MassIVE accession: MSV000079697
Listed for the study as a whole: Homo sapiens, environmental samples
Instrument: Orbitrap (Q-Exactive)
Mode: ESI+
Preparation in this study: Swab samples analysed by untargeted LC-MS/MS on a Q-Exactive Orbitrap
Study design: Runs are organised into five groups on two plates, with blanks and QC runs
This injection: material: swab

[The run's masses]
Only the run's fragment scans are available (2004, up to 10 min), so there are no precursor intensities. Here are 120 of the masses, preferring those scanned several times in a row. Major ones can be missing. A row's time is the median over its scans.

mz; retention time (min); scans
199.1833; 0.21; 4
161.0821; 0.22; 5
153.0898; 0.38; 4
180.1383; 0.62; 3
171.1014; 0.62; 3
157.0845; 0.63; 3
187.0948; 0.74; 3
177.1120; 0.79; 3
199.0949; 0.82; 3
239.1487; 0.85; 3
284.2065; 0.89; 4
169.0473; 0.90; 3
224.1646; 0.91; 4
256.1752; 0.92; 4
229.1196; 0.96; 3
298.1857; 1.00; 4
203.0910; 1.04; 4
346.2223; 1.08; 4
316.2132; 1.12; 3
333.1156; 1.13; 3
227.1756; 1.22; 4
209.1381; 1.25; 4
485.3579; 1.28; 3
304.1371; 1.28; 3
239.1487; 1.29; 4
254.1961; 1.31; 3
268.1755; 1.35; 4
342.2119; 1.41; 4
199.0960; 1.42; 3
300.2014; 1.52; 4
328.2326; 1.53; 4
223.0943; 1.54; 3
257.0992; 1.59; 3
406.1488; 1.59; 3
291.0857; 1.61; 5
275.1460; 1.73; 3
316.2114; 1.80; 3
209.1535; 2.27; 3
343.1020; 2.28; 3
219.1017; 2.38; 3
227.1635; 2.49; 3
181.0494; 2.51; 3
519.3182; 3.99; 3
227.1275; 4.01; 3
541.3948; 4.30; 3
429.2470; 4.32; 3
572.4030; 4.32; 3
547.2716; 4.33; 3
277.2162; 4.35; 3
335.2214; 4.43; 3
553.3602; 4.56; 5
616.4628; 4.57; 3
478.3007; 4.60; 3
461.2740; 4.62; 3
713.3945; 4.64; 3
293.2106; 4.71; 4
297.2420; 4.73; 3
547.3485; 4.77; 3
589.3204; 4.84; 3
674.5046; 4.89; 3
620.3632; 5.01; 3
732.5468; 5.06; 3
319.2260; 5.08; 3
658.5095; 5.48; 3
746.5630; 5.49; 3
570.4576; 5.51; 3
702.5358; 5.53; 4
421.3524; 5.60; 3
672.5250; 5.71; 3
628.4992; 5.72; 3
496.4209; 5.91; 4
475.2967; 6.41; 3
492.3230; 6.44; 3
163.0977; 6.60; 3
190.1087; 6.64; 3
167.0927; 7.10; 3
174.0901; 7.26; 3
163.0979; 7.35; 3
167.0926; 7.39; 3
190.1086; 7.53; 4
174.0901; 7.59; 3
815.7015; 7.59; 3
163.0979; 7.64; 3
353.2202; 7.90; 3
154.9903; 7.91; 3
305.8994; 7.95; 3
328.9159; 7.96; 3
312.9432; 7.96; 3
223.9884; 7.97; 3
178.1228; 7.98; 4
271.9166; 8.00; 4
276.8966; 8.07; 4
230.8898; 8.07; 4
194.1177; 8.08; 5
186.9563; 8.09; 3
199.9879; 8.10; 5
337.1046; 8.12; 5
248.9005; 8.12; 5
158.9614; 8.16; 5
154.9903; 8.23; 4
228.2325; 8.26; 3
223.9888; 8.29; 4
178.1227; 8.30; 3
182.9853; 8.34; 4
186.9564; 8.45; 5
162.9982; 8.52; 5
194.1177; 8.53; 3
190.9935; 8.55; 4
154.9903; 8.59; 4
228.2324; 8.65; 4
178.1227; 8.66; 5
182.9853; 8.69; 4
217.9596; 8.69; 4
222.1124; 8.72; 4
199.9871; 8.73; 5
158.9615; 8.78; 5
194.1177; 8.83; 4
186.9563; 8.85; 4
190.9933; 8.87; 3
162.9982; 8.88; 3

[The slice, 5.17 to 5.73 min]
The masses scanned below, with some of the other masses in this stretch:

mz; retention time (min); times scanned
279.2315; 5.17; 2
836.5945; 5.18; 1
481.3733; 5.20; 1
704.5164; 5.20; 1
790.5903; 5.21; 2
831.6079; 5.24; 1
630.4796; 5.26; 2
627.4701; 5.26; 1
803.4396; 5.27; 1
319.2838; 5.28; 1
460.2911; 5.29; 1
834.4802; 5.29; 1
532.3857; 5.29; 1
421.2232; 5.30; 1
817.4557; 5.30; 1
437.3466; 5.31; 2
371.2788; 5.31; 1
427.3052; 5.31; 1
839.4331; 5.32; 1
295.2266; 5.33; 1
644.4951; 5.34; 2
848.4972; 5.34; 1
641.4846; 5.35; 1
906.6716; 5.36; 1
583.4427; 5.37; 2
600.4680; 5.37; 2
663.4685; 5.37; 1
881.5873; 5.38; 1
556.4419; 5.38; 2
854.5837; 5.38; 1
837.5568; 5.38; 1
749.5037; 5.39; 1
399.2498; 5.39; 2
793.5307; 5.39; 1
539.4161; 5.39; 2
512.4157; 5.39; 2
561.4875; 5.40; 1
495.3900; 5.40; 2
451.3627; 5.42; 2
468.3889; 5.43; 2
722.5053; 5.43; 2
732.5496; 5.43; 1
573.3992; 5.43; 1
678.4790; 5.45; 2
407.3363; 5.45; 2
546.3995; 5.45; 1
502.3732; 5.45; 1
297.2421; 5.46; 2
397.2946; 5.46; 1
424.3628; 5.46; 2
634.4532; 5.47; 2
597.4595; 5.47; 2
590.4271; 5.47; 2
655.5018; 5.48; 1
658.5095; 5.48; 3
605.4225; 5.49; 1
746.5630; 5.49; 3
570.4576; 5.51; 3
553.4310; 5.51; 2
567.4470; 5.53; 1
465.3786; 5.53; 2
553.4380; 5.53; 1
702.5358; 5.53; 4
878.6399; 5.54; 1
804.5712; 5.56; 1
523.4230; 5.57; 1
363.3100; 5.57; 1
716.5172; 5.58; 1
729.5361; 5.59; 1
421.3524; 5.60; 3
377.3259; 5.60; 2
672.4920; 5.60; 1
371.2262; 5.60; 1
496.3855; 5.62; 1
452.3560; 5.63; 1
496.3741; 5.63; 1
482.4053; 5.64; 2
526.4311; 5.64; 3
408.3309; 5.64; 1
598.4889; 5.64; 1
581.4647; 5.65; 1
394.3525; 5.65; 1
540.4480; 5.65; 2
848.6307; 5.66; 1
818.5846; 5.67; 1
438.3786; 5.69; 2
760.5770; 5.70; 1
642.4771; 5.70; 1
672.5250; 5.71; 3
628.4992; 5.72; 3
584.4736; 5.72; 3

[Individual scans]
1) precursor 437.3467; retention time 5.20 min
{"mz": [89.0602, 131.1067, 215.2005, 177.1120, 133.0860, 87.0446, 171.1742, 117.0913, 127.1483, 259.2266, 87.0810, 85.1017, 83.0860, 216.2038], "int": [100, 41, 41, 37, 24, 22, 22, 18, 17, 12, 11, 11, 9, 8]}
Ion C23H49O7+, likely [M+H]+ of C23H48O7; structure open. Estimated probability 0.94.
Peak formulas, by exact mass: 259.2266 C15H31O3+; 215.2005 C13H27O2+; 171.1742 C11H23O+; 131.1067 C7H15O2+; 127.1483 C9H19+; 117.0913 C6H13O2+; 89.0602 C4H9O2+; 87.0810 C5H11O+; 87.0446 C4H7O2+; 85.1017 C6H13+; 83.0860 C6H11+

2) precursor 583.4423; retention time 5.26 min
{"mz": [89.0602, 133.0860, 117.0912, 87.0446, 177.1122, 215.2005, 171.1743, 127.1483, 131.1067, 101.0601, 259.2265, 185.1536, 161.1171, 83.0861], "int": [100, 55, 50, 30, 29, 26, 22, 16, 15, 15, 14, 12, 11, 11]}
[M+H]+ of C30H62O10; probably Polidocanol, CCCCCCCCCCCCOCCOCCOCCOCCOCCOCCOCCOCCOCCO or a near isomer. Estimated probability 0.71. Class: Organooxygen compounds. This scan alone may not settle the call.
Peak formulas, by exact mass: 259.2265 C15H31O3+; 215.2005 C13H27O2+; 185.1536 C11H21O2+; 171.1743 C11H23O+; 161.1171 C8H17O3+; 131.1067 C7H15O2+; 127.1483 C9H19+; 117.0912 C6H13O2+; 101.0601 C5H9O2+; 89.0602 C4H9O2+; 87.0446 C4H7O2+; 83.0861 C6H11+

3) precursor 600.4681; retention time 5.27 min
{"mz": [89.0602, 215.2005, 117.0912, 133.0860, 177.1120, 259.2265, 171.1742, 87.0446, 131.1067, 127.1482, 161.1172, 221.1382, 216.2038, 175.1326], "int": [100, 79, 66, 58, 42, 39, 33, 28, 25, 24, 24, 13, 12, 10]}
Elutes with scan 2, and the two masses fit one molecule, C30H62O10, as [M+H]+ there and [M+NH4]+ here. That would make the ion C30H66NO10+.
Structure candidates for C30H62O10 [M+NH4]+, most likely first: CCCCCCCCCOCCOCCOCCOCCOCCOCCOCCOCCOCCOC(C)C (in silico) (0.13); other (0.87)
Peak formulas, by exact mass: 259.2265 C15H31O3+; 221.1382 C10H21O5+; 215.2005 C13H27O2+; 175.1326 C9H19O3+; 171.1742 C11H23O+; 161.1172 C8H17O3+; 131.1067 C7H15O2+; 127.1482 C9H19+; 117.0912 C6H13O2+; 89.0602 C4H9O2+; 87.0446 C4H7O2+

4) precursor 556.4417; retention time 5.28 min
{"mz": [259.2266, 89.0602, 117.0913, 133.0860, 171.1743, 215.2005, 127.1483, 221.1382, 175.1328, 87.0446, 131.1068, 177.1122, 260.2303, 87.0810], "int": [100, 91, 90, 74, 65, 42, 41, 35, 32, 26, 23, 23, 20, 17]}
Tentatively Octaethylene glycol monododecyl ether, CCCCCCCCCCCCOCCOCCOCCOCCOCCOCCOCCOCCO or a related isomer (C28H58O9, [M+NH4]+). Estimated probability 0.50. Class: Organooxygen compounds.
Peak formulas, by exact mass: 259.2266 C15H31O3+; 221.1382 C10H21O5+; 215.2005 C13H27O2+; 175.1328 C9H19O3+; 171.1743 C11H23O+; 131.1068 C7H15O2+; 127.1483 C9H19+; 117.0913 C6H13O2+; 89.0602 C4H9O2+; 87.0810 C5H11O+; 87.0446 C4H7O2+

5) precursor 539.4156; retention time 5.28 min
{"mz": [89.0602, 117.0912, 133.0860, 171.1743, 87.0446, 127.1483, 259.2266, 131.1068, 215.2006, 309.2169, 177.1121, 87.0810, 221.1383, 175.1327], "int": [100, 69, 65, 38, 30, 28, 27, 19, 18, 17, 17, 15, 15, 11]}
Appears at about the same time as scan 4, and the two masses fit one molecule, C28H58O9, as [M+NH4]+ there and [M+H]+ here. Tentatively Octaethylene glycol monododecyl ether, CCCCCCCCCCCCOCCOCCOCCOCCOCCOCCOCCOCCO or a related isomer (C28H58O9, [M+H]+). Estimated probability 0.70. Class: Organooxygen compounds. This scan alone may not settle the call.
Peak formulas, by exact mass: 259.2266 C15H31O3+; 221.1383 C10H21O5+; 215.2006 C13H27O2+; 175.1327 C9H19O3+; 171.1743 C11H23O+; 131.1068 C7H15O2+; 127.1483 C9H19+; 117.0912 C6H13O2+; 89.0602 C4H9O2+; 87.0810 C5H11O+; 87.0446 C4H7O2+

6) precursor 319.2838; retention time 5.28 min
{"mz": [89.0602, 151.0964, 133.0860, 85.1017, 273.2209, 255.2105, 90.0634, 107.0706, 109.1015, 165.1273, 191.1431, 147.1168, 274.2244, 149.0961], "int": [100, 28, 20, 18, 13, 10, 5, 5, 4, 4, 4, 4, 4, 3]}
[M+H]+ of C18H38O4; probably Triethylene Glycol Monododecyl Ether, CCCCCCCCCCCCOCCOCCOCCO or a near isomer. Estimated probability 0.77. Class: Organooxygen compounds.
Peak formulas, by exact mass: 165.1273 C11H17O+; 151.0964 C6H15O4+; 109.1015 C8H13+; 107.0706 C4H11O3+; 85.1017 C6H13+

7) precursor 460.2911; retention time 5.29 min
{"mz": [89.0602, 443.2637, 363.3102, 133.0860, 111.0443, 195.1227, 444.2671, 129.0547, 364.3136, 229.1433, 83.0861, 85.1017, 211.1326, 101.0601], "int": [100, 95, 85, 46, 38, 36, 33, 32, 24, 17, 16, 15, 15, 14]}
Ion C23H42NO8+, likely [M+NH4]+ of C23H38O8; structure open. Estimated probability 0.83.
Structure candidates for C23H38O8 [M+NH4]+, most likely first: CC1(C)COC(=O)CCCCC(=O)OCCCCCCOC(=O)CCCCC(=O)OC1 (0.10); other (0.90)
Peak formulas, by exact mass: 443.2637 C23H39O8+ (loss of NH3); 229.1433 C12H21O4+; 211.1326 C12H19O3+; 195.1227 C8H19O5+; 129.0547 C6H9O3+; 111.0443 C6H7O2+; 101.0601 C5H9O2+; 89.0602 C4H9O2+; 85.1017 C6H13+; 83.0861 C6H11+

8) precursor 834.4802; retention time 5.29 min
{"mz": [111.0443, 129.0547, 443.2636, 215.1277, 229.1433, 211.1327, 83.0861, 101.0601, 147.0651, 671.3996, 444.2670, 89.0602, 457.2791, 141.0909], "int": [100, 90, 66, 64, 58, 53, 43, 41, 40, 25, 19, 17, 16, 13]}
Ion formula probably C41H72NO16+. Estimated probability 0.51.
Peak formulas, by exact mass: 671.3996 C35H59O12+; 457.2791 C24H41O8+; 443.2636 C23H39O8+; 229.1433 C12H21O4+; 215.1277 C11H19O4+; 211.1327 C12H19O3+; 147.0651 C6H11O4+; 141.0909 C8H13O2+; 129.0547 C6H9O3+; 111.0443 C6H7O2+; 101.0601 C5H9O2+; 89.0602 C4H9O2+; 83.0861 C6H11+

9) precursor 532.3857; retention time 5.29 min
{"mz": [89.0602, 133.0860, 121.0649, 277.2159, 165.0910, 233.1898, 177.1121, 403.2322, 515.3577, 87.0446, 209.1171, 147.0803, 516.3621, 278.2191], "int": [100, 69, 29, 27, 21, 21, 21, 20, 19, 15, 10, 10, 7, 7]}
Likely CC(C)(C)CC(C)(C)c1ccc(OCCOCCOCCOCCOCCOCCOCCO)cc1 (C28H50O8, [M+NH4]+). Estimated probability 0.76. Class: Benzene and substituted derivatives.
Structure candidates for C28H50O8 [M+NH4]+, most likely first: CC(C)(C)CC(C)(C)c1ccc(OCCOCCOCCOCCOCCOCCOCCO)cc1 (0.76); other (0.24)
Peak formulas, by exact mass: 515.3577 C28H51O8+ (loss of NH3); 403.2322 C20H35O8+; 277.2159 C18H29O2+; 233.1898 C16H25O+; 209.1171 C12H17O3+; 165.0910 C10H13O2+; 147.0803 C10H11O+; 121.0649 C8H9O+; 87.0446 C4H7O2+

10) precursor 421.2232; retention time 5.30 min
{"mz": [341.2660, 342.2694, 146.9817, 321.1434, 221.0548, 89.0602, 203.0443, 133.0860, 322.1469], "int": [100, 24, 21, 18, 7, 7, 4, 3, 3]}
Precursor loses SO3 to 341.2660. By mass alone: 89.0602 C4H9O2+.

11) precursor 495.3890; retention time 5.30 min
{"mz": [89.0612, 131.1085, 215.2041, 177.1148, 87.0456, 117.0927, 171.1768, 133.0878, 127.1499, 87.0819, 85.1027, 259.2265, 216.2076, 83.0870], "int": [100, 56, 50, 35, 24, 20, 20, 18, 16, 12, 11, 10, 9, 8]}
The ion is C26H55O8+. This scan alone may not settle the call. Much of the strong signal is not assigned to this ion.

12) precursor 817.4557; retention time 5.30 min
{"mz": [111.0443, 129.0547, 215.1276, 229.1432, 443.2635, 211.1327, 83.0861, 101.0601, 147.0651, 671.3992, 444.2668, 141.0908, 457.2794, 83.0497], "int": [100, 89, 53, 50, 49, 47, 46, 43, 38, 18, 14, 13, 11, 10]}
Precursor loses C6H10O4 to 671.3992. By mass alone: 111.0443 C6H7O2+, 101.0601 C5H9O2+, 83.0861 C6H11+, 83.0497 C5H7O+.

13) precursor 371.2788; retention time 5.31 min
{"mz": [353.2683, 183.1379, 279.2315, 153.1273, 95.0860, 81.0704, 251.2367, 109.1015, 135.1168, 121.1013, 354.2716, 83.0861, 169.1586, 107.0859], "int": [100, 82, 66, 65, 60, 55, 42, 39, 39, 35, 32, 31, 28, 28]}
Ion C21H39O5+, likely [M+H]+ of C21H38O5; structure open. Estimated probability 0.87.
Peak formulas, by exact mass: 353.2683 C21H37O4+ (loss of H2O); 279.2315 C18H31O2+ (loss of C3H8O3); 251.2367 C17H31O+; 183.1379 C11H19O2+; 169.1586 C11H21O+; 153.1273 C10H17O+; 135.1168 C10H15+; 121.1013 C9H13+; 109.1015 C8H13+; 107.0859 C8H11+; 95.0860 C7H11+; 83.0861 C6H11+; 81.0704 C6H9+

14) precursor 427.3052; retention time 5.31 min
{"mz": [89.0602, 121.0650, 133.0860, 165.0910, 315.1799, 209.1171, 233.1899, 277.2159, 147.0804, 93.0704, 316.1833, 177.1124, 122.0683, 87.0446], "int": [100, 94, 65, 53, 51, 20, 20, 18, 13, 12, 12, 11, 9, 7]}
Likely CC(C)(C)CC(C)(C)c1ccc(OCCOCCOCCOCCOCCO)cc1 (C24H42O6, [M+H]+). Estimated probability 0.71. Class: Benzene and substituted derivatives.
Structure candidates for C24H42O6 [M+H]+, most likely first: CC(C)(C)CC(C)(C)c1ccc(OCCOCCOCCOCCOCCO)cc1 (0.71); other (0.29)
Peak formulas, by exact mass: 315.1799 C16H27O6+; 277.2159 C18H29O2+; 233.1899 C16H25O+; 209.1171 C12H17O3+; 165.0910 C10H13O2+; 147.0804 C10H11O+; 121.0650 C8H9O+; 93.0704 C7H9+; 87.0446 C4H7O2+

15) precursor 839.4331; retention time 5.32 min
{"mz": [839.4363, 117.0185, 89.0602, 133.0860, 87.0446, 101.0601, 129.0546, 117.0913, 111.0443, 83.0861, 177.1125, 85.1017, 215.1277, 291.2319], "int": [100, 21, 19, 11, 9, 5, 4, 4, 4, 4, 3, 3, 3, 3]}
By mass alone: 117.0913 C6H13O2+, 111.0443 C6H7O2+, 101.0601 C5H9O2+, 89.0602 C4H9O2+, 87.0446 C4H7O2+, 85.1017 C6H13+, 83.0861 C6H11+.

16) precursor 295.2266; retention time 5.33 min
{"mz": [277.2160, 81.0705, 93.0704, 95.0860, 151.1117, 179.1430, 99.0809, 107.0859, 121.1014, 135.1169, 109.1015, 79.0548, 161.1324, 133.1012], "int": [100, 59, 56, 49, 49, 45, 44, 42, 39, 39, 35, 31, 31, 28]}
The ion is C18H31O3+. Estimated probability 1.00.
Peak formulas, by exact mass: 277.2160 C18H29O2+ (loss of H2O); 179.1430 C12H19O+; 161.1324 C12H17+; 151.1117 C10H15O+; 135.1169 C10H15+; 121.1014 C9H13+; 109.1015 C8H13+; 107.0859 C8H11+; 99.0809 C6H11O+; 95.0860 C7H11+; 93.0704 C7H9+; 81.0705 C6H9+; 79.0548 C6H7+

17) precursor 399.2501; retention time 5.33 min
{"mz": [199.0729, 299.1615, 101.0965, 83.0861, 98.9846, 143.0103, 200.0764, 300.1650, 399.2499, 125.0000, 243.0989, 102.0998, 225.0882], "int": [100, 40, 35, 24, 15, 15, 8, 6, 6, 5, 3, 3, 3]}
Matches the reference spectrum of Tri(butoxyethyl)phosphate. Formula C18H39O7P, ion [M+H]+, structure CCCCOCCOP(=O)(OCCOCCCC)OCCOCCCC. Stereochemistry is not determined.
Peak formulas, by exact mass: 399.2499 C18H40O7P+ precursor; 299.1615 C12H28O6P+; 243.0989 C8H20O6P+; 225.0882 C8H18O5P+; 199.0729 C6H16O5P+; 143.0103 C2H8O5P+; 125.0000 C2H6O4P+; 101.0965 C6H13O+; 98.9846 H4O4P+; 83.0861 C6H11+

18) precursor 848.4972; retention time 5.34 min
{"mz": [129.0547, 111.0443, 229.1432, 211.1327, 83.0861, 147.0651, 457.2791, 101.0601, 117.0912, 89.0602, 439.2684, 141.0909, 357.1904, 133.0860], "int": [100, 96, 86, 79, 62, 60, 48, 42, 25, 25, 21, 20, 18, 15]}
By mass alone: 117.0912 C6H13O2+, 111.0443 C6H7O2+, 101.0601 C5H9O2+, 89.0602 C4H9O2+, 83.0861 C6H11+.

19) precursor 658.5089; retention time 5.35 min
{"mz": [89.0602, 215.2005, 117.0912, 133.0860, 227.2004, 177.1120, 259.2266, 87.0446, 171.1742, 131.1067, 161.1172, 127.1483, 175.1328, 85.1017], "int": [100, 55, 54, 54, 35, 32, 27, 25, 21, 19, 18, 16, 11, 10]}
Ion C33H72NO11+, likely [M+NH4]+ of C33H68O11; structure open. Estimated probability 1.00. Class: Organooxygen compounds.
Structure candidates for C33H68O11 [M+NH4]+, most likely first: CCCCCCCCCOCCOCCOCCOCCOCCOCCOCCOCCOCCOCCOCCCC (in silico) (0.19); other (0.81)
Peak formulas, by exact mass: 259.2266 C15H31O3+; 227.2004 C14H27O2+; 215.2005 C13H27O2+; 175.1328 C9H19O3+; 171.1742 C11H23O+; 161.1172 C8H17O3+; 131.1067 C7H15O2+; 127.1483 C9H19+; 117.0912 C6H13O2+; 89.0602 C4H9O2+; 87.0446 C4H7O2+; 85.1017 C6H13+

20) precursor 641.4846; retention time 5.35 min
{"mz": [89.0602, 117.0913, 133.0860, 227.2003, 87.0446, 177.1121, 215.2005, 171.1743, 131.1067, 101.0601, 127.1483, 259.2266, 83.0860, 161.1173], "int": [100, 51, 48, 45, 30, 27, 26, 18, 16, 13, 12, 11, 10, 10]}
The ion is C33H69O11+. This ion alone may not settle the call. Estimated probability 0.91.
Peak formulas, by exact mass: 259.2266 C15H31O3+; 227.2003 C14H27O2+; 215.2005 C13H27O2+; 171.1743 C11H23O+; 161.1173 C8H17O3+; 131.1067 C7H15O2+; 127.1483 C9H19+; 117.0913 C6H13O2+; 101.0601 C5H9O2+; 89.0602 C4H9O2+; 87.0446 C4H7O2+; 83.0860 C6H11+

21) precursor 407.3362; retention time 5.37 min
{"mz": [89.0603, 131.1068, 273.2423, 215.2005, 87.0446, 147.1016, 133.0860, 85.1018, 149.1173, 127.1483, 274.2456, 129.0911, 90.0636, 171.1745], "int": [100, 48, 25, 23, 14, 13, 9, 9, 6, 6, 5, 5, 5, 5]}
Ion C22H47O6+, likely [M+H]+ of C22H46O6; structure open. Estimated probability 1.00.
Peak formulas, by exact mass: 273.2423 C16H33O3+; 215.2005 C13H27O2+; 171.1745 C11H23O+; 149.1173 C7H17O3+; 147.1016 C7H15O3+; 131.1068 C7H15O2+; 129.0911 C7H13O2+; 127.1483 C9H19+; 87.0446 C4H7O2+; 85.1018 C6H13+

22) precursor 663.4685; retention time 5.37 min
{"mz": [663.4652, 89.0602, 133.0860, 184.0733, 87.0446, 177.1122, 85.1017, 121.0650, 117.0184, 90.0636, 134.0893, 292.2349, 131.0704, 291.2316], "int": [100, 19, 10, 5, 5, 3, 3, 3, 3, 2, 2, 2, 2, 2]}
Ion C33H68NaO11+, likely [M+Na]+ of C33H68O11; structure open. Estimated probability 0.92. Class: Organooxygen compounds. This ion alone may not settle the call.
Peak formulas, by exact mass: 663.4652 C33H68NaO11+ precursor; 291.2316 C19H31O2+; 131.0704 C6H11O3+; 121.0650 C8H9O+; 117.0184 C4H5O4+; 89.0602 C4H9O2+; 87.0446 C4H7O2+; 85.1017 C6H13+

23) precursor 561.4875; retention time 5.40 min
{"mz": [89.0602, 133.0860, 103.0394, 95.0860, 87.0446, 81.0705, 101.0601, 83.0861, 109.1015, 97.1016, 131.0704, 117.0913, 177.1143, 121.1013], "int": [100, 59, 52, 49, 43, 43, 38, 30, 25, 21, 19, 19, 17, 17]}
The ion is C36H65O4+. Estimated probability 0.91.
Peak formulas, by exact mass: 131.0704 C6H11O3+; 121.1013 C9H13+; 117.0913 C6H13O2+; 109.1015 C8H13+; 103.0394 C4H7O3+; 101.0601 C5H9O2+; 97.1016 C7H13+; 95.0860 C7H11+; 87.0446 C4H7O2+; 83.0861 C6H11+; 81.0705 C6H9+

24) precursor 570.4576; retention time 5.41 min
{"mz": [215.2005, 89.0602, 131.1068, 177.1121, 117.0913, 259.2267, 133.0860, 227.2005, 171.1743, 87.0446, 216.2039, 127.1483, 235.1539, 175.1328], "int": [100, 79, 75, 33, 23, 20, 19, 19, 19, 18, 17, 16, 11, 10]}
Ion C29H64NO9+, likely [M+NH4]+ of C29H60O9; structure open. Estimated probability 0.99. Class: Organooxygen compounds.
Peak formulas, by exact mass: 259.2267 C15H31O3+; 235.1539 C11H23O5+; 227.2005 C14H27O2+; 215.2005 C13H27O2+; 175.1328 C9H19O3+; 171.1743 C11H23O+; 131.1068 C7H15O2+; 127.1483 C9H19+; 117.0913 C6H13O2+; 89.0602 C4H9O2+; 87.0446 C4H7O2+

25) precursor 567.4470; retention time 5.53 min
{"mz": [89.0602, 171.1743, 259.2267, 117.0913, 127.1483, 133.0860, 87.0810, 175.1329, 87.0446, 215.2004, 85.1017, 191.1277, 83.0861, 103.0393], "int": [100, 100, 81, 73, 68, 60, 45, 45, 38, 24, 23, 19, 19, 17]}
The ion is C30H63O9+. This ion alone may not settle the call. Estimated probability 0.95.
Peak formulas, by exact mass: 259.2267 C15H31O3+; 215.2004 C13H27O2+; 191.1277 C9H19O4+; 175.1329 C9H19O3+; 171.1743 C11H23O+; 127.1483 C9H19+; 117.0913 C6H13O2+; 103.0393 C4H7O3+; 89.0602 C4H9O2+; 87.0810 C5H11O+; 87.0446 C4H7O2+; 85.1017 C6H13+; 83.0861 C6H11+

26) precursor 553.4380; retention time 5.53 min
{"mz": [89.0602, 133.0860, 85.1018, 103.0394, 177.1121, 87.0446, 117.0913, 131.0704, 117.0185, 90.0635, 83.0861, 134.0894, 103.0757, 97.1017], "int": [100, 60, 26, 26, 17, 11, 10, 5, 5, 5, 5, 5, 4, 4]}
By mass alone: 117.0913 C6H13O2+, 103.0394 C4H7O3+, 89.0602 C4H9O2+, 87.0446 C4H7O2+, 85.1018 C6H13+.

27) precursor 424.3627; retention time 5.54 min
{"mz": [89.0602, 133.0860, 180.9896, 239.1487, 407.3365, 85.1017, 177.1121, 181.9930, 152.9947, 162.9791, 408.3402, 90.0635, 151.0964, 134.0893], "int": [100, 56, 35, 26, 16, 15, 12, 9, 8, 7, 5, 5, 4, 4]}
Elutes with scan 21, and together they fit one molecule, C22H46O6, as [M+H]+ there and [M+NH4]+ here. [M+NH4]+ of C22H46O6; probably Laureth-5, CCCCCCCCCCCCOCCOCCOCCOCCOCCO or a near isomer. Estimated probability 0.71.
Peak formulas, by exact mass: 407.3365 C22H47O6+ (loss of NH3); 239.1487 C10H23O6+; 151.0964 C6H15O4+; 85.1017 C6H13+

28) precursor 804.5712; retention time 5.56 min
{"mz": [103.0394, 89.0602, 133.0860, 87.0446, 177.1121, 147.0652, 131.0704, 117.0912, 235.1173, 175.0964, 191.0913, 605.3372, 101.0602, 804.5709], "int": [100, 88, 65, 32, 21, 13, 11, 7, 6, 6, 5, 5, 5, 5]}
Ion C39H82NO15+, likely [M+NH4]+ of C39H78O15; structure open. Estimated probability 0.93. Class: Carboxylic acids and derivatives.
Structure candidates for C39H78O15 [M+NH4]+, most likely first: CCCCCCCCCCCCCOCCOCCOCCOCCOCCOCCOCCOCCOCCOCCOCCOCCOCC(=O)O (0.44); CCCCCCCCCCCCCOC(=O)COCCOCCOCCOCCOCCOCCOCCOCCOCCOCCOCCOCCO (in silico) (0.03); CCCCCCCCCCCCOCCOCCOCCOCCOCCOCCOCCOCCOCCOCCOCCOCCOCC(=O)OC (0.03); other (0.50)
Peak formulas, by exact mass: 804.5709 C39H82NO15+ precursor; 605.3372 C26H53O15+; 235.1173 C10H19O6+; 191.0913 C8H15O5+; 175.0964 C8H15O4+; 147.0652 C6H11O4+; 131.0704 C6H11O3+; 117.0912 C6H13O2+; 103.0394 C4H7O3+; 101.0602 C5H9O2+; 89.0602 C4H9O2+; 87.0446 C4H7O2+

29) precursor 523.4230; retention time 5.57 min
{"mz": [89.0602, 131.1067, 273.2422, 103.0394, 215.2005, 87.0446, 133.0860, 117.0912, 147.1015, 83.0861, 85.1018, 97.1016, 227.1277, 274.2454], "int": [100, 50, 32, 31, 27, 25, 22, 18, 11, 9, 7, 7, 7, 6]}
Ion formula probably C28H59O8+. This ion alone may not settle the call. Estimated probability 0.66.
Peak formulas, by exact mass: 273.2422 C16H33O3+; 227.1277 C12H19O4+; 215.2005 C13H27O2+; 147.1015 C7H15O3+; 131.1067 C7H15O2+; 117.0912 C6H13O2+; 103.0394 C4H7O3+; 97.1016 C7H13+; 87.0446 C4H7O2+; 85.1018 C6H13+; 83.0861 C6H11+

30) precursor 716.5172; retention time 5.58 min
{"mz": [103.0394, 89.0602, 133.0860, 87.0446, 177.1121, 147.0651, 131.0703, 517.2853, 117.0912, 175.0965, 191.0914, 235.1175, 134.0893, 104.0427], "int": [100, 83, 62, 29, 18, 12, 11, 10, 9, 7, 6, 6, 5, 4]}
Ion C35H74NO13+, likely [M+NH4]+ of C35H70O13; structure open. Estimated probability 0.91. Class: Carboxylic acids and derivatives.
Structure candidates for C35H70O13 [M+NH4]+, most likely first: CCCCCCCCCCCCCOCCOCCOCCOCCOCCOCCOCCOCCOCCOCCOCC(=O)O (0.23); CCCCCCCCCOCCOCCOCCOCCOCCOCCOCCOCCOCCOCCOCC(=O)OC(C)(C)C (in silico) (0.05); other (0.72)
Peak formulas, by exact mass: 517.2853 C22H45O13+; 235.1175 C10H19O6+; 191.0914 C8H15O5+; 175.0965 C8H15O4+; 147.0651 C6H11O4+; 131.0703 C6H11O3+; 117.0912 C6H13O2+; 103.0394 C4H7O3+; 89.0602 C4H9O2+; 87.0446 C4H7O2+

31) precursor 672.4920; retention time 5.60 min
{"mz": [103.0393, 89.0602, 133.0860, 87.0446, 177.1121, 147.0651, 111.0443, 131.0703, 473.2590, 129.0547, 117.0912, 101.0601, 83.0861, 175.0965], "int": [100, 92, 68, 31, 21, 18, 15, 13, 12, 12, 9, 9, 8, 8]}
Ion C33H70NO12+, likely [M+NH4]+ of C33H66O12; structure open. Estimated probability 0.96. Class: Carboxylic acids and derivatives.
Peak formulas, by exact mass: 473.2590 C20H41O12+; 175.0965 C8H15O4+; 147.0651 C6H11O4+; 131.0703 C6H11O3+; 129.0547 C6H9O3+; 117.0912 C6H13O2+; 111.0443 C6H7O2+; 103.0393 C4H7O3+; 101.0601 C5H9O2+; 89.0602 C4H9O2+; 87.0446 C4H7O2+; 83.0861 C6H11+

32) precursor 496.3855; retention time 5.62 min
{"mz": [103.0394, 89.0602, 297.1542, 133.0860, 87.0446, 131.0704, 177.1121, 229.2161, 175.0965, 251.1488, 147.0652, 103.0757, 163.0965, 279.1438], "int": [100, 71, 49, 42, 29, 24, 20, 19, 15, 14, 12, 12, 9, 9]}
Ion C25H54NO8+, likely [M+NH4]+ of C25H50O8; structure open. Estimated probability 0.93. Class: Carboxylic acids and derivatives.
Structure candidates for C25H50O8 [M+NH4]+, most likely first: CCCCCCCCCCCCCOCCOCCOCCOCCOCCOCC(=O)O (0.07); CCCCCCCCCCCCCOC(=O)COCCOCCOCCOCCOCCO (in silico) (0.03); other (0.90)
Peak formulas, by exact mass: 297.1542 C12H25O8+; 251.1488 C11H23O6+; 229.2161 C14H29O2+; 175.0965 C8H15O4+; 163.0965 C7H15O4+; 147.0652 C6H11O4+; 131.0704 C6H11O3+; 103.0757 C5H11O2+; 103.0394 C4H7O3+; 89.0602 C4H9O2+; 87.0446 C4H7O2+

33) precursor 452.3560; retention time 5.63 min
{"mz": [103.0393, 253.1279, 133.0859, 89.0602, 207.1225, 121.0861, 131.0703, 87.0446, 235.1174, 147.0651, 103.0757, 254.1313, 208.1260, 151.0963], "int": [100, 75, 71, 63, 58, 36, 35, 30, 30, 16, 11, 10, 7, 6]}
Ion C23H50NO7+, likely [M+NH4]+ of C23H46O7; structure open. Estimated probability 0.93. Class: Carboxylic acids and derivatives.
Peak formulas, by exact mass: 253.1279 C10H21O7+; 235.1174 C10H19O6+; 207.1225 C9H19O5+; 151.0963 C6H15O4+; 147.0651 C6H11O4+; 131.0703 C6H11O3+; 121.0861 C5H13O3+; 103.0757 C5H11O2+; 103.0393 C4H7O3+; 89.0602 C4H9O2+; 87.0446 C4H7O2+

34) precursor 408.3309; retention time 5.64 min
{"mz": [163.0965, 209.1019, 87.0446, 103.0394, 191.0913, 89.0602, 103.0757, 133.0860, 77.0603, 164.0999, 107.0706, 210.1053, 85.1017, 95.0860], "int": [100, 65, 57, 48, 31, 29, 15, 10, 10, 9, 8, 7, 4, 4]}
Ion C21H46NO6+, likely [M+NH4]+ of C21H42O6; structure open. Estimated probability 0.93.
Peak formulas, by exact mass: 209.1019 C8H17O6+; 191.0913 C8H15O5+; 163.0965 C7H15O4+; 107.0706 C4H11O3+; 103.0757 C5H11O2+; 103.0394 C4H7O3+; 87.0446 C4H7O2+; 85.1017 C6H13+; 77.0603 C3H9O2+

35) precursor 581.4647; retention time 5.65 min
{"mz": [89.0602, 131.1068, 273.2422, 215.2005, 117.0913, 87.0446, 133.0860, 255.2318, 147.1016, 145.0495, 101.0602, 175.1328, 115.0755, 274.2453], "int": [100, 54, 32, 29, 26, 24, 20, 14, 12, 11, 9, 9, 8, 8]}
Ion formula probably C31H65O9+. This scan alone may not settle the call. Estimated probability 0.52.
Peak formulas, by exact mass: 273.2422 C16H33O3+; 255.2318 C16H31O2+; 215.2005 C13H27O2+; 175.1328 C9H19O3+; 147.1016 C7H15O3+; 145.0495 C6H9O4+; 131.1068 C7H15O2+; 117.0913 C6H13O2+; 115.0755 C6H11O2+; 101.0602 C5H9O2+; 87.0446 C4H7O2+

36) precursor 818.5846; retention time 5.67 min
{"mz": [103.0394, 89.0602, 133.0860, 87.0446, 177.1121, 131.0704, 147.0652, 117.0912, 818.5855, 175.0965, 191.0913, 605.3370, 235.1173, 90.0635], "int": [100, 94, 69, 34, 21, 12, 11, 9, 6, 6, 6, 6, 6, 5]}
Ion C40H84NO15+, likely [M+NH4]+ of C40H80O15; structure open. Estimated probability 0.97. Class: Carboxylic acids and derivatives.
Structure candidates for C40H80O15 [M+NH4]+, most likely first: CCCCCCCCCCCCCCOCCOCCOCCOCCOCCOCCOCCOCCOCCOCCOCCOCCOCC(=O)O (0.12); other (0.88)
Peak formulas, by exact mass: 818.5855 C40H84NO15+ precursor; 605.3370 C26H53O15+; 235.1173 C10H19O6+; 191.0913 C8H15O5+; 175.0965 C8H15O4+; 147.0652 C6H11O4+; 131.0704 C6H11O3+; 117.0912 C6H13O2+; 103.0394 C4H7O3+; 89.0602 C4H9O2+; 87.0446 C4H7O2+

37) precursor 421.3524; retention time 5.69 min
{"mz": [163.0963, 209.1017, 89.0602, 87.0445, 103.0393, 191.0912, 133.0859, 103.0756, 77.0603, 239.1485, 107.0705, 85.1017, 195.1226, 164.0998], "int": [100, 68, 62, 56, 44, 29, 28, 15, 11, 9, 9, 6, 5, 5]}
Ion C23H49O6+, likely [M+H]+ of C23H48O6; structure open. Estimated probability 0.89. Class: Organooxygen compounds. This scan alone may not settle the call.
Structure candidates for C23H48O6 [M+H]+, most likely first: 2-[2-[2-[2-(2-tridecoxyethoxy)ethoxy]ethoxy]ethoxy]ethanol, CCCCCCCCCCCCCOCCOCCOCCOCCOCCO (0.25); other (0.75)
Peak formulas, by exact mass: 239.1485 C10H23O6+; 209.1017 C8H17O6+; 195.1226 C8H19O5+; 191.0912 C8H15O5+; 163.0963 C7H15O4+; 107.0705 C4H11O3+; 103.0756 C5H11O2+; 103.0393 C4H7O3+; 87.0445 C4H7O2+; 85.1017 C6H13+; 77.0603 C3H9O2+

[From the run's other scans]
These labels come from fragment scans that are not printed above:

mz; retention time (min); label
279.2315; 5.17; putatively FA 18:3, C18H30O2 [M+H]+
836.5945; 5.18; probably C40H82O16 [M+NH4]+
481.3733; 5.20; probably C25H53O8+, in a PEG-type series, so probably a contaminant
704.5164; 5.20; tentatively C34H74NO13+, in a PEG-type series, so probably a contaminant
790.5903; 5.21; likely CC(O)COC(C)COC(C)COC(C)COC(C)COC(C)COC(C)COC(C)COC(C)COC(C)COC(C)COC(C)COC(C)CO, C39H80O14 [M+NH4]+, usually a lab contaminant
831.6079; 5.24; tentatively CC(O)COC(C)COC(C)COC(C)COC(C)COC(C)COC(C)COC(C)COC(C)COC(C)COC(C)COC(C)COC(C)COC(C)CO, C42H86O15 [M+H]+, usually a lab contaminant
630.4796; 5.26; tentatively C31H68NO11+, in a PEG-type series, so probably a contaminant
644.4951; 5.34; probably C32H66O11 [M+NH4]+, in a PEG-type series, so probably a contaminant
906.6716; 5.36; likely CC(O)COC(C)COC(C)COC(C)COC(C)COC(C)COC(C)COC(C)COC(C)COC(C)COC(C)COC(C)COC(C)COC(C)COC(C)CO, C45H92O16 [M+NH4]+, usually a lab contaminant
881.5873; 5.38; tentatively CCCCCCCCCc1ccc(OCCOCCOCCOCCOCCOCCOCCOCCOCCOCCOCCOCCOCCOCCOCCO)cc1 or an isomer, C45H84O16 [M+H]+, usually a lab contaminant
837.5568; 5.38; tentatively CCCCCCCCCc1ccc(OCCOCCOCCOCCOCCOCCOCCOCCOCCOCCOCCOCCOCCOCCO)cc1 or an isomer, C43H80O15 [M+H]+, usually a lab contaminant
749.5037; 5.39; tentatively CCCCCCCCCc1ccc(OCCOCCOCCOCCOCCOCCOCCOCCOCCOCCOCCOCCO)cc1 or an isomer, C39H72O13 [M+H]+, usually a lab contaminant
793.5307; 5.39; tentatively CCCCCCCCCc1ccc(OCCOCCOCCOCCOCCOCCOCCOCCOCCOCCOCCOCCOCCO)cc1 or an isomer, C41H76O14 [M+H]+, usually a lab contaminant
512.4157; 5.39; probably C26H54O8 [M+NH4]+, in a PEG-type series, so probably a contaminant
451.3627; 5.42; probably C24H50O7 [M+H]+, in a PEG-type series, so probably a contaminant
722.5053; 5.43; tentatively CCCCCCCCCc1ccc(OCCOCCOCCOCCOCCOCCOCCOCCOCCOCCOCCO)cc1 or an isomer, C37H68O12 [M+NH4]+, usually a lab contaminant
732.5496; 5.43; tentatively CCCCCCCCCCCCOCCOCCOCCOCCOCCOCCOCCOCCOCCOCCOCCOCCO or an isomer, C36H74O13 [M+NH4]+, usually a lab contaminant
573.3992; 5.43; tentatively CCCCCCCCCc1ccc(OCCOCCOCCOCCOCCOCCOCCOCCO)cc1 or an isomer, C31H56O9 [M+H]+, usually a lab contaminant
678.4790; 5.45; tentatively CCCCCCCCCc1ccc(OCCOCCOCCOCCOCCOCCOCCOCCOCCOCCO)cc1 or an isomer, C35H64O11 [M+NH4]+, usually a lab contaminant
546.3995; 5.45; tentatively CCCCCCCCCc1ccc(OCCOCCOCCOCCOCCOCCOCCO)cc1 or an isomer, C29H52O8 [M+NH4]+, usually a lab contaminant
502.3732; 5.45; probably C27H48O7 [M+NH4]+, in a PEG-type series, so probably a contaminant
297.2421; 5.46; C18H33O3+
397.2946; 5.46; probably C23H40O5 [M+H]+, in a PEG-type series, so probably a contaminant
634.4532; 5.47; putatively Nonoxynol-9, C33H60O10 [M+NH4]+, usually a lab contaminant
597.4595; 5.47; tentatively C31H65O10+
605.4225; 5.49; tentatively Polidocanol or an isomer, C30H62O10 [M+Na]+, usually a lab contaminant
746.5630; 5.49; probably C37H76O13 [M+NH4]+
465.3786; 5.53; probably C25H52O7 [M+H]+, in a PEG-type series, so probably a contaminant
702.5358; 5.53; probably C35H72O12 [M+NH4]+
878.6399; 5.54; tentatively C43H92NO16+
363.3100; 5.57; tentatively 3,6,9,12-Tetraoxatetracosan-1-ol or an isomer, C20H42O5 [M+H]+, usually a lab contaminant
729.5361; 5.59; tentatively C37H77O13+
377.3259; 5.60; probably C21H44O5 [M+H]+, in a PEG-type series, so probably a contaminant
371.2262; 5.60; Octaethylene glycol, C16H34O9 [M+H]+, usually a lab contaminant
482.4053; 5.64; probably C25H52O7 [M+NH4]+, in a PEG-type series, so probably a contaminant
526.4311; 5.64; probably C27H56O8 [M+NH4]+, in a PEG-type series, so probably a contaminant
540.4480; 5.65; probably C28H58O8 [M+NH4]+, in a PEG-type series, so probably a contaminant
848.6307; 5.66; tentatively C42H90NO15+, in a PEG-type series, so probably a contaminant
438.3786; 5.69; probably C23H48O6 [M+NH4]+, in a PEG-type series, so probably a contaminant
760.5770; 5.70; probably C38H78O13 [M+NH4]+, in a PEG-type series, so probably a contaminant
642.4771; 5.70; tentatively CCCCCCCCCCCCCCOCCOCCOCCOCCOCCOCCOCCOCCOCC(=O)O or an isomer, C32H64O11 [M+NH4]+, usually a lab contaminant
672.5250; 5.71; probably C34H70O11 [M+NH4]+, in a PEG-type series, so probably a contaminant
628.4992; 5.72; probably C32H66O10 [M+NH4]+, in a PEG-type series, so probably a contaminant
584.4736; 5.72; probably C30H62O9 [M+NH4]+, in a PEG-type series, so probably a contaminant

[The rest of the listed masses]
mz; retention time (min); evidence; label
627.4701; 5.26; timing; probably [M+H]+ of the molecule that gives 644.4951 (C32H66O11), in a PEG-type series, so probably a contaminant
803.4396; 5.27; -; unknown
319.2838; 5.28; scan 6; likely Triethylene Glycol Monododecyl Ether or an isomer, C18H38O4 [M+H]+, usually a lab contaminant
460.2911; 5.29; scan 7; probably C23H38O8 [M+NH4]+
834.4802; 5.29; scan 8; tentatively C41H72NO16+
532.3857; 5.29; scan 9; likely CC(C)(C)CC(C)(C)c1ccc(OCCOCCOCCOCCOCCOCCOCCO)cc1, C28H50O8 [M+NH4]+, usually a lab contaminant
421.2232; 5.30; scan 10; unknown
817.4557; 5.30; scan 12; unknown
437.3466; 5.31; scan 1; probably C23H48O7 [M+H]+, in a PEG-type series, so probably a contaminant
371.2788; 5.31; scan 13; probably C21H38O5 [M+H]+
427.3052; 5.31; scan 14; likely CC(C)(C)CC(C)(C)c1ccc(OCCOCCOCCOCCOCCO)cc1, C24H42O6 [M+H]+, usually a lab contaminant
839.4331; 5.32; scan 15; unknown
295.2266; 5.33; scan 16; C18H31O3+
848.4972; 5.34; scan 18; unknown
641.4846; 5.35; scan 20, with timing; probably [M+H]+ of the molecule that gives 663.4685 (C33H68O11)
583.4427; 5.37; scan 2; likely Polidocanol or an isomer, C30H62O10 [M+H]+, usually a lab contaminant
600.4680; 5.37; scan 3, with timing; probably [M+NH4]+ of the molecule that gives 583.4427 (likely Polidocanol or an isomer), usually a lab contaminant
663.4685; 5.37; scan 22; probably C33H68O11 [M+Na]+
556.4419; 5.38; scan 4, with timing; probably [M+NH4]+ of the molecule that gives 539.4161 (tentatively Octaethylene glycol monododecyl ether or an isomer), usually a lab contaminant
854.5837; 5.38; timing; probably [M+NH4]+ of the molecule that gives 837.5568 (C43H80O15), usually a lab contaminant
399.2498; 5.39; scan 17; putatively Tri(butoxyethyl)phosphate, C18H39O7P [M+H]+, usually a lab contaminant
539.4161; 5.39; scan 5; tentatively Octaethylene glycol monododecyl ether or an isomer, C28H58O9 [M+H]+, usually a lab contaminant
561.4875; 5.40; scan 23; C36H65O4+
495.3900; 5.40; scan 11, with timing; probably [M+H]+ of the molecule that gives 512.4157 (C26H54O8), in a PEG-type series, so probably a contaminant
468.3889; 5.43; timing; probably [M+NH4]+ of the molecule that gives 451.3627 (C24H50O7), in a PEG-type series, so probably a contaminant
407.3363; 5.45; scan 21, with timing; probably [M+H]+ of the molecule that gives 424.3628 (likely Laureth-5 or an isomer), usually a lab contaminant
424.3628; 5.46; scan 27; likely Laureth-5 or an isomer, C22H46O6 [M+NH4]+, usually a lab contaminant
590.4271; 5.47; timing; probably [M+NH4]+ of the molecule that gives 573.3992 (tentatively CCCCCCCCCc1ccc(OCCOCCOCCOCCOCCOCCOCCOCCO)cc1 or an isomer), usually a lab contaminant
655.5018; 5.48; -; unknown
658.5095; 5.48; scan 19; probably C33H68O11 [M+NH4]+
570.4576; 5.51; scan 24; probably C29H60O9 [M+NH4]+, in a PEG-type series, so probably a contaminant
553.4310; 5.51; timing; probably [M+H]+ of the molecule that gives 570.4576 (C29H60O9), in a PEG-type series, so probably a contaminant
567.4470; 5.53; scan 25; probably C30H63O9+
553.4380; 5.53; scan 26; unknown
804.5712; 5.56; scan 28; probably C39H78O15 [M+NH4]+
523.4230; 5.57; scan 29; tentatively C28H59O8+
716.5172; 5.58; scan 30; probably C35H70O13 [M+NH4]+
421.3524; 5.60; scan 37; probably C23H48O6 [M+H]+, in a PEG-type series, so probably a contaminant
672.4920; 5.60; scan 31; probably C33H66O12 [M+NH4]+
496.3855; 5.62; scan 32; probably C25H50O8 [M+NH4]+
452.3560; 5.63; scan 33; probably C23H46O7 [M+NH4]+
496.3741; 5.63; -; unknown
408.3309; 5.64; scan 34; probably C21H42O6 [M+NH4]+
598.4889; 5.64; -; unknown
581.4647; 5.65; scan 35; tentatively C31H65O9+
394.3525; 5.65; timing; probably [M+NH4]+ of the molecule that gives 377.3259 (C21H44O5), in a PEG-type series, so probably a contaminant
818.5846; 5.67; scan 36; probably C40H80O15 [M+NH4]+

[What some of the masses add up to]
- At 5.34 min, 2 masses probably come from one molecule, C32H66O11, in a PEG-type series, so probably a contaminant: 644.4951 [M+NH4]+ and 627.4701 [M+H]+.
- At 5.37 min, 2 masses probably come from one molecule, likely Polidocanol or an isomer (C30H62O10), usually a lab contaminant: 583.4427 [M+H]+ and 600.4680 [M+NH4]+.
- At 5.37 min, 2 masses probably come from one molecule, C33H68O11: 663.4685 [M+Na]+ and 641.4846 [M+H]+.
- At 5.38 min, 2 masses probably come from one molecule, tentatively CCCCCCCCCc1ccc(OCCOCCOCCOCCOCCOCCOCCOCCOCCOCCOCCOCCOCCOCCO)cc1 or an isomer (C43H80O15), usually a lab contaminant: 837.5568 [M+H]+ and 854.5837 [M+NH4]+.
- At 5.39 min, 2 masses probably come from one molecule, tentatively Octaethylene glycol monododecyl ether or an isomer (C28H58O9), usually a lab contaminant: 539.4161 [M+H]+ and 556.4419 [M+NH4]+.
- At 5.39 min, 2 masses probably come from one molecule, C26H54O8, in a PEG-type series, so probably a contaminant: 512.4157 [M+NH4]+ and 495.3900 [M+H]+.
- At 5.42 min, 2 masses probably come from one molecule, C24H50O7, in a PEG-type series, so probably a contaminant: 451.3627 [M+H]+ and 468.3889 [M+NH4]+.
- At 5.43 min, 2 masses probably come from one molecule, tentatively CCCCCCCCCc1ccc(OCCOCCOCCOCCOCCOCCOCCOCCO)cc1 or an isomer (C31H56O9), usually a lab contaminant: 573.3992 [M+H]+ and 590.4271 [M+NH4]+.
- At 5.46 min, 2 masses probably come from one molecule, likely Laureth-5 or an isomer (C22H46O6), usually a lab contaminant: 424.3628 [M+NH4]+ and 407.3363 [M+H]+.
- At 5.51 min, 2 masses probably come from one molecule, C29H60O9, in a PEG-type series, so probably a contaminant: 570.4576 [M+NH4]+ and 553.4310 [M+H]+.
- At 5.60 min, 2 masses probably come from one molecule, C21H44O5, in a PEG-type series, so probably a contaminant: 377.3259 [M+H]+ and 394.3525 [M+NH4]+.